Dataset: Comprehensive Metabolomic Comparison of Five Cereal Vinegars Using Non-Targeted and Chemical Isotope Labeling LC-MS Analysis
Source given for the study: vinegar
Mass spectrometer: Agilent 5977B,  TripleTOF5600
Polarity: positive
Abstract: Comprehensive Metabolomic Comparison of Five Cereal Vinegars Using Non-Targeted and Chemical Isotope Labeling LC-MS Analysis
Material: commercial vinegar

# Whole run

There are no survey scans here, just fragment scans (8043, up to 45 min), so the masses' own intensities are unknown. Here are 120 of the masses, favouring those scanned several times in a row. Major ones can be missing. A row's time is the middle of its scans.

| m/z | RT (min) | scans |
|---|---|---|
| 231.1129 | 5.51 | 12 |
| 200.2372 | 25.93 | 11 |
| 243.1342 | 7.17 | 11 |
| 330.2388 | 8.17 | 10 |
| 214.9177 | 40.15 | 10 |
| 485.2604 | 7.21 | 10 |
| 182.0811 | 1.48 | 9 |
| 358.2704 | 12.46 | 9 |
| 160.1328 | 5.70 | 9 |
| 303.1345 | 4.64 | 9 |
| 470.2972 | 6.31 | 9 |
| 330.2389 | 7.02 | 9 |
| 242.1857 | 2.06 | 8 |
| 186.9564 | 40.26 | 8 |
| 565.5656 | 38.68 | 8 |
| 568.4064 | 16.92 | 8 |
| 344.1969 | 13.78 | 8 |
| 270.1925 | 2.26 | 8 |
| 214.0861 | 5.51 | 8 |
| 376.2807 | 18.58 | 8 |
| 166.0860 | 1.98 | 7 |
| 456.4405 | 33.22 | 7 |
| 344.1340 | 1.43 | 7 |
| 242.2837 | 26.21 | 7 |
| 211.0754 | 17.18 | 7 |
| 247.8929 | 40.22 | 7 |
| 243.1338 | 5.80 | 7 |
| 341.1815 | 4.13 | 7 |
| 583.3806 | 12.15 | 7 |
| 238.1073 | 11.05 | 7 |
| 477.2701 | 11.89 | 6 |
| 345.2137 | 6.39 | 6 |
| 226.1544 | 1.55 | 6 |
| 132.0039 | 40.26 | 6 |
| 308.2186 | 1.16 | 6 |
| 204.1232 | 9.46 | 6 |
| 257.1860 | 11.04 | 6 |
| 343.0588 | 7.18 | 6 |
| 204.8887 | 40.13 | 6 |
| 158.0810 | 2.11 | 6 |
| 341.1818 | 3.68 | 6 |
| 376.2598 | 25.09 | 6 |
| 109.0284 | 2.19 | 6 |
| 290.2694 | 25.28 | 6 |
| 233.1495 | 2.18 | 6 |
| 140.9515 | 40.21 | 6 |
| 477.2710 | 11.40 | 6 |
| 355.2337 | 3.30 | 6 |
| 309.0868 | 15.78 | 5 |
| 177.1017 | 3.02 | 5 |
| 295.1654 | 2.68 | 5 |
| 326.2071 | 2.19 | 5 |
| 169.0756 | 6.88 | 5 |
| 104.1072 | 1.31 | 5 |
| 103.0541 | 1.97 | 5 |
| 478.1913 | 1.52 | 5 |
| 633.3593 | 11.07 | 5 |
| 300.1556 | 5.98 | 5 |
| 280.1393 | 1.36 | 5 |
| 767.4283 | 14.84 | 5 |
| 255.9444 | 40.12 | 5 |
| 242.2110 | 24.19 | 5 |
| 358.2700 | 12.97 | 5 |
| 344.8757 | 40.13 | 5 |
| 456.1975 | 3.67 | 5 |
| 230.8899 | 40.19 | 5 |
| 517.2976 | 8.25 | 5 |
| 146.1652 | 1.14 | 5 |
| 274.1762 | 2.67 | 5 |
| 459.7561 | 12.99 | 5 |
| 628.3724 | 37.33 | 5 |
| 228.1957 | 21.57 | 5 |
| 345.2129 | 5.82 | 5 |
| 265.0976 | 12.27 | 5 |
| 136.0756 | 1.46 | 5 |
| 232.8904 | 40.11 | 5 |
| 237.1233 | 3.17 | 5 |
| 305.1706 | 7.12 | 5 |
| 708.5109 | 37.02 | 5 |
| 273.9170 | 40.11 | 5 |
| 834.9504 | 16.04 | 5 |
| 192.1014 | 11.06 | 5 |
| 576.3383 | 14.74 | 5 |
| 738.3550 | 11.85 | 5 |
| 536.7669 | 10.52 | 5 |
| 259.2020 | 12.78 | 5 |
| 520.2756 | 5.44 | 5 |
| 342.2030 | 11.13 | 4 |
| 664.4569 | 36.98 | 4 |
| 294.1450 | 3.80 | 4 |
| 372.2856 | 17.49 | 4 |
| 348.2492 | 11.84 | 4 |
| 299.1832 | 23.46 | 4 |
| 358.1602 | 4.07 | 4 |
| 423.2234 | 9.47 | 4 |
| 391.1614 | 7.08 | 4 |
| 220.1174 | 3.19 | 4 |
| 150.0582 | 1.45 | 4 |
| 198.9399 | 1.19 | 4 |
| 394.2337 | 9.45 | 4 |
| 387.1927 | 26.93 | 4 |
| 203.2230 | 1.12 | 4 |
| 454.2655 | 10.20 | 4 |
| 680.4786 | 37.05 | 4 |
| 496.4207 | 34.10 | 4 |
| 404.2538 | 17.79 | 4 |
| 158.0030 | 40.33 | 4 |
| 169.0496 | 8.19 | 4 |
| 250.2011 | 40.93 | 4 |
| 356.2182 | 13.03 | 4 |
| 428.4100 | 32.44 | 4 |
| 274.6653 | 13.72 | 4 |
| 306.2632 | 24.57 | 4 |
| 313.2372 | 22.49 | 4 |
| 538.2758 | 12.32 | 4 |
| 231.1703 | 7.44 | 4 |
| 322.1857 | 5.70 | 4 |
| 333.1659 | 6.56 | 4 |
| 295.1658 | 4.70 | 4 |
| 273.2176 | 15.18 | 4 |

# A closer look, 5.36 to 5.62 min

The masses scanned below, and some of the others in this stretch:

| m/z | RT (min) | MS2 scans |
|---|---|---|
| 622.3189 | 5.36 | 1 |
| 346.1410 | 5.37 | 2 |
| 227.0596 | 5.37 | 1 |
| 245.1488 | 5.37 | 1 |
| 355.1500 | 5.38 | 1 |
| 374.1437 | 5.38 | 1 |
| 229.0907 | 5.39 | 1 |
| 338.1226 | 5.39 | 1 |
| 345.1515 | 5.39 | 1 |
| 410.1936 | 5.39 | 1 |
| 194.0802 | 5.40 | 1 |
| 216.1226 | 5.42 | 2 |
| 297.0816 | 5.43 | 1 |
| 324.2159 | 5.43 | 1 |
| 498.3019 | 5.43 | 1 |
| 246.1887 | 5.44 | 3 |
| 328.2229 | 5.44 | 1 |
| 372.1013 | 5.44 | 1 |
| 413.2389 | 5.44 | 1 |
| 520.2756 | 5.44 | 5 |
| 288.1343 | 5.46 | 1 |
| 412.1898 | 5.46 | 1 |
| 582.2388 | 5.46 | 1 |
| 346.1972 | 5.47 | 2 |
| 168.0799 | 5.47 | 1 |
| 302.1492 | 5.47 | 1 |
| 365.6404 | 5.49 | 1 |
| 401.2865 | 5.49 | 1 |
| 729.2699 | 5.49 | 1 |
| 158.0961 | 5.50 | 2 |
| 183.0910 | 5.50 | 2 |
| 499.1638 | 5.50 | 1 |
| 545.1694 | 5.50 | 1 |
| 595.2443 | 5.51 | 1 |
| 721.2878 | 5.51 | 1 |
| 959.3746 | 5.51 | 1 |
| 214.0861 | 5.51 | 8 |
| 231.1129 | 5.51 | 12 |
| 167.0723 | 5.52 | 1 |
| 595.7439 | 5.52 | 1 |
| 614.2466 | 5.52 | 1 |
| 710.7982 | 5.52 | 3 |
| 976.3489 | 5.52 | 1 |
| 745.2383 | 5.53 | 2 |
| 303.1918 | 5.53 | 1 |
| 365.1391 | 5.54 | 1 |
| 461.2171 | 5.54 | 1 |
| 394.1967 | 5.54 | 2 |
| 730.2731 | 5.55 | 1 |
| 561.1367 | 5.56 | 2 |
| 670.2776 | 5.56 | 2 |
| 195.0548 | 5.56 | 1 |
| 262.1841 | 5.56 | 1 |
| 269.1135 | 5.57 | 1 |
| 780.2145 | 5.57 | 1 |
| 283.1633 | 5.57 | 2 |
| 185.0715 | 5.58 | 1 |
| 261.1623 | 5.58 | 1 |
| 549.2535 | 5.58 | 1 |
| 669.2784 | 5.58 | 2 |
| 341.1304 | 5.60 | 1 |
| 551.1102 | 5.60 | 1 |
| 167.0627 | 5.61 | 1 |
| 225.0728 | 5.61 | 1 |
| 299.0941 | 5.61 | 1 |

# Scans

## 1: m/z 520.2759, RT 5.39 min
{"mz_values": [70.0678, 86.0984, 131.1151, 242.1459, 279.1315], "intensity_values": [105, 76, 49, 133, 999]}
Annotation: Ion formula C25H38N5O7+; adduct and structure open.

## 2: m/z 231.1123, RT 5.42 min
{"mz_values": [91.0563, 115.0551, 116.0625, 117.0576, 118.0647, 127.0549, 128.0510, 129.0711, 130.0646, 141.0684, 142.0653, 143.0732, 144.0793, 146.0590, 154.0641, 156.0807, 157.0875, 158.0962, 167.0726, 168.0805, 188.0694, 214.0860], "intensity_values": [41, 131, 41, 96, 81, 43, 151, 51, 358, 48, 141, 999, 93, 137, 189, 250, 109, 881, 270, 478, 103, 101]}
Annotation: Assigned product ions: 168.0805 C12H10N+, 158.0962 C11H12N+, 156.0807 C11H10N+, 130.0646 C9H8N+. [M+H]+, C13H14N2O2, CC1NC(C(=O)O)Cc2c1[nH]c1ccccc21, Tetrahydroharman-3-carboxylic acid [level 2]

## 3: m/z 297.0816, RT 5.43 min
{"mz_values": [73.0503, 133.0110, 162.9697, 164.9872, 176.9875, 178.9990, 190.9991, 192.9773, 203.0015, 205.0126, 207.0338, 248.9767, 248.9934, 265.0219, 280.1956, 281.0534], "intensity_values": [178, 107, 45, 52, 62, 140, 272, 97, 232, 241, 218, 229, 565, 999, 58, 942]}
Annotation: Reads as siloxane background ion.

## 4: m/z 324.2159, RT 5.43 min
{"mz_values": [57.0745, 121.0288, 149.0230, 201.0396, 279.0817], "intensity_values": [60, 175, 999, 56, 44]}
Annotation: Fragment formulas: 149.0230 C8H5O3+, 121.0288 C7H5O2+. Ion formula C18H30NO4+; adduct and structure open.

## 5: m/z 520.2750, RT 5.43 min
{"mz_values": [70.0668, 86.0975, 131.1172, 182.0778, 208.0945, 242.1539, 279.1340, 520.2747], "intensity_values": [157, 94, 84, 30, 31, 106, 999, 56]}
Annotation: Assigned ions: 279.1340 C14H19N2O4+, 242.1539 C16H20NO+. Ion formula C25H38N5O7+; adduct and structure open.

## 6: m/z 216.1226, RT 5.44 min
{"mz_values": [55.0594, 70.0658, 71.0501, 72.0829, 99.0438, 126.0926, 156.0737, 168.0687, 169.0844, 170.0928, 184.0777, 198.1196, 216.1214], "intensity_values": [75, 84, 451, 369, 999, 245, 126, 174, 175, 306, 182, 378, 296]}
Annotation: Tentative composition C10H18NO4+. This spectrum alone may not be enough to confirm it.

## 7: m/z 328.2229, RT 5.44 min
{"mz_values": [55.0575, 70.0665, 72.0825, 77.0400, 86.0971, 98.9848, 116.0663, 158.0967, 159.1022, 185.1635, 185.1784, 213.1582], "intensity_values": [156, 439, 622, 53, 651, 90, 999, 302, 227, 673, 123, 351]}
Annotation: Tentative composition C16H30N3O4+. This spectrum alone may not be enough to confirm it.

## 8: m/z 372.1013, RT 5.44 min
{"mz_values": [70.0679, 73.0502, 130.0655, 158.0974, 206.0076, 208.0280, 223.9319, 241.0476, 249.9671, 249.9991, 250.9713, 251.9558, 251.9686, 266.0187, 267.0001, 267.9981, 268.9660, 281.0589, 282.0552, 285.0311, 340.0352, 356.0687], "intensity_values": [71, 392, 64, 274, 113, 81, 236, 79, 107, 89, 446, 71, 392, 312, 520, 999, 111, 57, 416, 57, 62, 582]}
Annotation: By mass alone: 158.0974 C11H12N+, 130.0655 C9H8N+. Formula: undetermined. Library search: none.

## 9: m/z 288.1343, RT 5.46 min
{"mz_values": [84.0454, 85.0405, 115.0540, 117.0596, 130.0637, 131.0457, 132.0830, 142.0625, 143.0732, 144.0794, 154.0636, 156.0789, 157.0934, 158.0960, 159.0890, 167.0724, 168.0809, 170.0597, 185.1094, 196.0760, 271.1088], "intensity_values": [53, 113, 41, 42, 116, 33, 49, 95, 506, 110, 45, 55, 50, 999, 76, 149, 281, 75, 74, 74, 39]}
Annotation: Assigned product ions: 170.0597 C11H8NO+, 168.0809 C12H10N+, 158.0960 C11H12N+, 85.0405 C3H5N2O+. Ion formula C15H18N3O3+; adduct and structure open. Likely class: Carboxylic acids and derivatives.

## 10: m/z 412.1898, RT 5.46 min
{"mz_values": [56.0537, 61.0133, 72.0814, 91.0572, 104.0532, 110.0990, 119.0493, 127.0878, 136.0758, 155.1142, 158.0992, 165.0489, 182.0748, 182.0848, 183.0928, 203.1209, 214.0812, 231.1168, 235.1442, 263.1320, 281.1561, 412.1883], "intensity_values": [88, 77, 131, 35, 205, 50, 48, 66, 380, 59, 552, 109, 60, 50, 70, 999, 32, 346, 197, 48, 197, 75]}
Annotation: Peaks explained: 235.1442 C13H19N2O2+, 203.1209 C9H19N2OS+, 158.0992 C8H16NS+, 136.0758 C8H10NO+, 104.0532 C4H10NS+, 72.0814 C4H10N+. Likely formula C19H29N3O5S ([M+H]+, ion C19H30N3O5S+).
Structure candidates for C19H29N3O5S [M+H]+, most likely first: 0.11 Met-Val-Tyr, CSCCC(N)C(=O)NC(C(=O)NC(Cc1ccc(O)cc1)C(=O)O)C(C)C; 0.10 Val-Met-Tyr, CSCCC(NC(=O)C(N)C(C)C)C(=O)NC(Cc1ccc(O)cc1)C(=O)O; 0.04 CCCC(NC(=O)C(N)CCSC)C(=O)NC(Cc1ccc(O)cc1)C(=O)O (in silico); 0.75 other

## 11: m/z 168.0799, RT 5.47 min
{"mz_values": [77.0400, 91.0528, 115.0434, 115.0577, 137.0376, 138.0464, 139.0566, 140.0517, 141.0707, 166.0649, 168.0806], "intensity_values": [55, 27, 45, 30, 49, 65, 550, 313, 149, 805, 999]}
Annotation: Ion formula C12H10N+; adduct and structure open. May be an in-source fragment.

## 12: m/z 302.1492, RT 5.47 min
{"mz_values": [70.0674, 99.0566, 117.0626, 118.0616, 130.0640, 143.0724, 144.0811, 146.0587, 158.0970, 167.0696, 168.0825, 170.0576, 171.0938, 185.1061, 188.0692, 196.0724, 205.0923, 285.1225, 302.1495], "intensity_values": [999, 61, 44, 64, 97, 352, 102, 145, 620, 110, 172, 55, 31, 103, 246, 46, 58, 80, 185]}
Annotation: Assigned ions: 158.0970 C11H12N+, 144.0811 C10H10N+. Likely formula C16H19N3O3 ([M+H]+, ion C16H20N3O3+).

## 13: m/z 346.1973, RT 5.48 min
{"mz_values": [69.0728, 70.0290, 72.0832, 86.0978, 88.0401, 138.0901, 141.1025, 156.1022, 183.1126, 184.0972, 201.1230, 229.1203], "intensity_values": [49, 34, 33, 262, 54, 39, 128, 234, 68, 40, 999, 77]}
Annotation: Fragments: 201.1230 C9H17N2O3+, 184.0972 C9H14NO3+, 183.1126 C9H15N2O2+, 156.1022 C8H14NO2+, 141.1025 C7H13N2O+, 88.0401 C3H6NO2+. [M+H]+ of C15H27N3O6; a weak lead is Asp-Leu-Val, CC(C)CC(NC(=O)C(N)CC(=O)O)C(=O)NC(C(=O)O)C(C)C or something close to it.
Structure candidates for C15H27N3O6 [M+H]+, most likely first: 0.05 Asp-Leu-Val, CC(C)CC(NC(=O)C(N)CC(=O)O)C(=O)NC(C(=O)O)C(C)C; 0.05 Asp-Ile-Val, CCC(C)C(NC(=O)C(N)CC(=O)O)C(=O)NC(C(=O)O)C(C)C; 0.90 other

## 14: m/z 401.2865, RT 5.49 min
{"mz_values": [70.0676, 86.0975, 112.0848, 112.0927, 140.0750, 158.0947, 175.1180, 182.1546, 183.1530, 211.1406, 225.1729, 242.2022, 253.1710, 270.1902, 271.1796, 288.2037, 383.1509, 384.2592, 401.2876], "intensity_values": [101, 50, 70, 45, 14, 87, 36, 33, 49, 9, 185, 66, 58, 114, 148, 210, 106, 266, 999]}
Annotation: Assigned product ions: 384.2592 C18H34N5O4+, 288.2037 C12H26N5O3+, 86.0975 C5H12N+. [M+H]+ of C18H36N6O4; a weak lead is Arg-Ile-Ile, CCC(C)C(NC(=O)C(NC(=O)C(N)CCCN=C(N)N)C(C)CC)C(=O)O or something close to it. Likely class: Polypeptides.

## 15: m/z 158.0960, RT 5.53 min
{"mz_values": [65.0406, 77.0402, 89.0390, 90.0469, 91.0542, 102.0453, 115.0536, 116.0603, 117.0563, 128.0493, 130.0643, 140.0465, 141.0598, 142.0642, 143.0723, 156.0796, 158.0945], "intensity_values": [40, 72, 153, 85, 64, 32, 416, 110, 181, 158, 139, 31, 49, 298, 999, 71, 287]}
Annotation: Ion formula C11H12N+; adduct and structure open. May be an in-source fragment.

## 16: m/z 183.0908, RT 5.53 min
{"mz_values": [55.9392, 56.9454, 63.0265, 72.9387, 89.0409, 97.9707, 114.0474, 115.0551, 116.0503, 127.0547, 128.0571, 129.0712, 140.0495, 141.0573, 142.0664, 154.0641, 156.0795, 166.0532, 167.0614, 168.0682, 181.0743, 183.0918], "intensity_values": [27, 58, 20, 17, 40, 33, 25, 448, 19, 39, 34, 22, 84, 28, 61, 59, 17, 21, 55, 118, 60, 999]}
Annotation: Assigned product ions: 167.0614 C11H7N2+, 142.0664 C10H8N+, 140.0495 C10H6N+, 115.0551 C9H7+. [M+H]+ of C12H10N2; probably Harman, Cc1nccc2c1[nH]c1ccccc12 or a near isomer.
Structure candidates for C12H10N2 [M+H]+, most likely first: 0.39 Harman, Cc1nccc2c1[nH]c1ccccc12; 0.61 other

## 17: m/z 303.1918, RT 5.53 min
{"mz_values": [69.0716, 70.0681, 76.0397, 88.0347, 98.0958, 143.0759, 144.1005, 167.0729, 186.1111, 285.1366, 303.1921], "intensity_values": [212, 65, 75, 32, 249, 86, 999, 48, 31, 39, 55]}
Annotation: Tentative composition C14H27N2O5+. A better scan would help confirm this.

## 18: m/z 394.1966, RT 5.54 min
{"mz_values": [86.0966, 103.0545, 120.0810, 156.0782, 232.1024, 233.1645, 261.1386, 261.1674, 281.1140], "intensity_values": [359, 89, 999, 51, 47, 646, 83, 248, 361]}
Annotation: Assigned product ions: 281.1140 C13H17N2O5+, 233.1645 C14H21N2O+, 120.0810 C8H10N+, 86.0966 C5H12N+. Likely formula C19H27N3O6 ([M+H]+, ion C19H28N3O6+).
Structure candidates for C19H27N3O6 [M+H]+, most likely first: 0.18 Leu-Phe-Asp, CC(C)CC(N)C(=O)NC(Cc1ccccc1)C(=O)NC(CC(=O)O)C(=O)O; 0.05 Ile-Phe-Asp, CCC(C)C(N)C(=O)NC(Cc1ccccc1)C(=O)NC(CC(=O)O)C(=O)O; 0.77 other

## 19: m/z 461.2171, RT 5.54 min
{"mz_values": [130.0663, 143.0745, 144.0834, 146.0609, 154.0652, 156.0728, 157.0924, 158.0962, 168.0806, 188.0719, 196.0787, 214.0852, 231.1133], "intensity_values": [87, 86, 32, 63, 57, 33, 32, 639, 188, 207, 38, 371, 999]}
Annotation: Comes out with scan 2, and together they fit one molecule, C13H14N2O2, as [M+H]+ there and [2M+H]+ here. The ion is then C26H29N4O4+.

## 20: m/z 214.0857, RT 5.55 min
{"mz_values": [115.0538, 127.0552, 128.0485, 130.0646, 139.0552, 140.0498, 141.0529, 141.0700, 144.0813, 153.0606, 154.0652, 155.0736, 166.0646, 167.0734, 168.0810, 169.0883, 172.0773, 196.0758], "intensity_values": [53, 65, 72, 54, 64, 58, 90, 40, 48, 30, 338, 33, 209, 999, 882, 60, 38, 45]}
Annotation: Elutes with scan 2, and the two masses fit one molecule, C13H14N2O2, as [M+H]+ there and [M+H-NH3]+ here. So this ion is probably C13H12NO2+.

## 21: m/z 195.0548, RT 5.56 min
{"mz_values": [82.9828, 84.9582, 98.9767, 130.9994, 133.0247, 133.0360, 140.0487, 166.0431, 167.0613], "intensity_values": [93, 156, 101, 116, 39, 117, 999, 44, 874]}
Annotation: Precursor loses CO to 167.0613. Ion formula C12H7N2O+; adduct and structure open. Another ion of the same compound would help confirm this.

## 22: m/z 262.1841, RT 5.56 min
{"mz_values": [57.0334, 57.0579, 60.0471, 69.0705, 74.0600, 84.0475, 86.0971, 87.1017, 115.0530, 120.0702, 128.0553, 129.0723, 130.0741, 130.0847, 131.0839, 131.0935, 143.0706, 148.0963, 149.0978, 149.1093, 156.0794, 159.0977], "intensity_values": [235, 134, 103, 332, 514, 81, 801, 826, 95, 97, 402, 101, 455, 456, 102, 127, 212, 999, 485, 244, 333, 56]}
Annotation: By mass alone: 86.0971 C5H12N+, 74.0600 C3H8NO+, 69.0705 C5H9+, 57.0334 C3H5O+. Often a marker: 86.0971 (leucine or isoleucine immonium); isomers are possible. Formula: undetermined. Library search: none.

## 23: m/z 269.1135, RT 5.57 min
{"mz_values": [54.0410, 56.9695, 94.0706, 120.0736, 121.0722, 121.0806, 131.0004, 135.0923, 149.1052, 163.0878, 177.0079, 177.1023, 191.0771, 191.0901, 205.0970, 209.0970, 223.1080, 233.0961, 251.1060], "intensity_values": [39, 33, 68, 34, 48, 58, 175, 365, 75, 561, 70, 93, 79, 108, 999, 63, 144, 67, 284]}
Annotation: Precursor loses CH2O2 to 223.1080, CH2O2 + H2O to 205.0970. By mass alone: 135.0923 C8H11N2+. Formula: undetermined. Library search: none.

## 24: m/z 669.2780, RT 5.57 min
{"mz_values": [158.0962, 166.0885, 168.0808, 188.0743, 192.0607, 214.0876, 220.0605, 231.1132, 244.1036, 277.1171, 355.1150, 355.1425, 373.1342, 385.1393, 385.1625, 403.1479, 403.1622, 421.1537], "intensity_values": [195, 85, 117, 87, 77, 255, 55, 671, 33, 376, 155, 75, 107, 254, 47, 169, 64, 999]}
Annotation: Fragments: 421.1537 C25H20F3N2O+, 277.1171 C12H16F3N2O2+, 158.0962 C11H12N+. Level 4: C36H39F3N2O7 | [M+H]+.

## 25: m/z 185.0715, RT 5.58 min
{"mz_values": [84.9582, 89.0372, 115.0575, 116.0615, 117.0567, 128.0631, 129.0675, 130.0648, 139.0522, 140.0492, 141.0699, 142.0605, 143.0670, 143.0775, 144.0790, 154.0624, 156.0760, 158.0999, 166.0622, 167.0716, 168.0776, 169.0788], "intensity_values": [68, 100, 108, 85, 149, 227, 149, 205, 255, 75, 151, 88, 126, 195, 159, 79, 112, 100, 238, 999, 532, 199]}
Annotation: By mass alone: 141.0699 C11H9+, 130.0648 C9H8N+. Often a marker: 130.0648 (indole methylene); isomers are possible. Formula: undetermined. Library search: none.

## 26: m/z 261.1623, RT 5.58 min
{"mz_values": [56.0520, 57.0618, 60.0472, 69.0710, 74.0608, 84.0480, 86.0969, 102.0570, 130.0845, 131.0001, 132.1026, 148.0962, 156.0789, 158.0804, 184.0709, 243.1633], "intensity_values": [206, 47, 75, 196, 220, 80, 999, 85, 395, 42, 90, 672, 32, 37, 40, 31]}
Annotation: By mass alone: 132.1026 C6H14NO2+, 86.0969 C5H12N+, 74.0608 C3H8NO+. Formula: undetermined. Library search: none.

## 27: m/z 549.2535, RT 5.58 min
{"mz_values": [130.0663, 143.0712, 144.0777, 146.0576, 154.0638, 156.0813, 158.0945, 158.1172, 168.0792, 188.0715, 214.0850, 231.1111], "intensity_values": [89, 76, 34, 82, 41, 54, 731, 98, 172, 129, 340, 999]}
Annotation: By mass alone: 156.0813 C11H10N+, 143.0712 C7H11O3+. Formula: undetermined. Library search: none.

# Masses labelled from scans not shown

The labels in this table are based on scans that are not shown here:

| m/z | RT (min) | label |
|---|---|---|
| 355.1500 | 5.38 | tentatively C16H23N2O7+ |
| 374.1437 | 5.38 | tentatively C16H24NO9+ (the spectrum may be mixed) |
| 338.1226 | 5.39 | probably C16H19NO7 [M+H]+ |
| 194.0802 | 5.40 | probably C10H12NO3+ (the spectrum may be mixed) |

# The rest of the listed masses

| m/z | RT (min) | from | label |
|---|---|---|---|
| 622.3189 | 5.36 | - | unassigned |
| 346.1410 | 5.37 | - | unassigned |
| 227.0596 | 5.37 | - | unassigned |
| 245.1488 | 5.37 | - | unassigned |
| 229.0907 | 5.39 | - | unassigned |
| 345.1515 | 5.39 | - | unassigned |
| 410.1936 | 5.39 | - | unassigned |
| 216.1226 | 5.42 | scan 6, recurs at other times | tentatively C10H18NO4+ (perhaps background, or a peak's tail) |
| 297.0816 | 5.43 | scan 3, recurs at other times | probably a siloxane background ion (perhaps background, or a peak's tail) |
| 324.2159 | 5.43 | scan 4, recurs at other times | C18H30NO4+ (perhaps background, or a peak's tail) |
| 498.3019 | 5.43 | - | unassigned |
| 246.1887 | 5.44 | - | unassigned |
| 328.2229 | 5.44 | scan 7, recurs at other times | tentatively C16H30N3O4+ (perhaps background, or a peak's tail) |
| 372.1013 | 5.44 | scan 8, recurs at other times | unassigned (perhaps background, or a peak's tail) |
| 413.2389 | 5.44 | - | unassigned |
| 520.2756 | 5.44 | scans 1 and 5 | C25H38N5O7+ |
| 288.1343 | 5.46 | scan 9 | C15H18N3O3+ |
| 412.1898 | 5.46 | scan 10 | probably C19H29N3O5S [M+H]+ |
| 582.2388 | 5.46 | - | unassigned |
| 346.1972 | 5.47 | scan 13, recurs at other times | tentatively Asp-Leu-Val or an isomer, C15H27N3O6 [M+H]+ (perhaps background, or a peak's tail) |
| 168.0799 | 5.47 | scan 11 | probably C12H10N+ |
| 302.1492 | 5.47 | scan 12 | probably C16H19N3O3 [M+H]+ |
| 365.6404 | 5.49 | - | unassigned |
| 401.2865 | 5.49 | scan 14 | tentatively Arg-Ile-Ile or an isomer, C18H36N6O4 [M+H]+ |
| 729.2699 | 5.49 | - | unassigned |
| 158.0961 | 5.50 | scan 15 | probably C11H12N+ |
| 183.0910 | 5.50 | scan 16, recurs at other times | likely Harman or an isomer, C12H10N2 [M+H]+ (perhaps background, or a peak's tail) |
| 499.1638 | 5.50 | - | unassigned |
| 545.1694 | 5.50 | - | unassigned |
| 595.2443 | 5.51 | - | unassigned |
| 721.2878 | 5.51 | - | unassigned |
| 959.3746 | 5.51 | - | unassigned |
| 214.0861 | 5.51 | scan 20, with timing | probably [M+H-NH3]+ of the molecule that gives 231.1129 (putatively Tetrahydroharman-3-carboxylic acid) |
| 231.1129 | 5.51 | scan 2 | putatively Tetrahydroharman-3-carboxylic acid, C13H14N2O2 [M+H]+ |
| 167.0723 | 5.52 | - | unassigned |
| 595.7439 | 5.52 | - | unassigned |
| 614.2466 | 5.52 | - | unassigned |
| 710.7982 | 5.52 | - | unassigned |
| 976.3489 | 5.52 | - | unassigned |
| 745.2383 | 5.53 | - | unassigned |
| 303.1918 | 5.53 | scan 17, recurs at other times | tentatively C14H27N2O5+ (perhaps background, or a peak's tail) |
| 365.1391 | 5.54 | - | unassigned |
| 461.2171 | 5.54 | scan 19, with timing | probably [2M+H]+ of the molecule that gives 231.1129 (putatively Tetrahydroharman-3-carboxylic acid) |
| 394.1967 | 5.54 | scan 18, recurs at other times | probably C19H27N3O6 [M+H]+ (perhaps background, or a peak's tail) |
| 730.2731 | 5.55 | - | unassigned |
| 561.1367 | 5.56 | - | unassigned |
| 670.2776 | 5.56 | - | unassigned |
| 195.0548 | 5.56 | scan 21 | probably C12H7N2O+ |
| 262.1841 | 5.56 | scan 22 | unassigned |
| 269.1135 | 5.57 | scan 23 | unassigned |
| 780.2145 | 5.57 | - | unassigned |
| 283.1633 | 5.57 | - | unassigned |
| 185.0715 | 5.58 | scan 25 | unassigned |
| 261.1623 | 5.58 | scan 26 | unassigned |
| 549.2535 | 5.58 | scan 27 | unassigned |
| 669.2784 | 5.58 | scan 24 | probably C36H39F3N2O7 [M+H]+ |
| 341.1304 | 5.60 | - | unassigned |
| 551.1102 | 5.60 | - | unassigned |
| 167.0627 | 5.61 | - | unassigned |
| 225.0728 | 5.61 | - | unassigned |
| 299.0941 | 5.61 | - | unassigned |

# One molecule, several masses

- At 5.51 min, 3 masses probably come from one molecule, putatively Tetrahydroharman-3-carboxylic acid (C13H14N2O2): 231.1129 [M+H]+, 461.2171 [2M+H]+ and 214.0861 [M+H-NH3]+.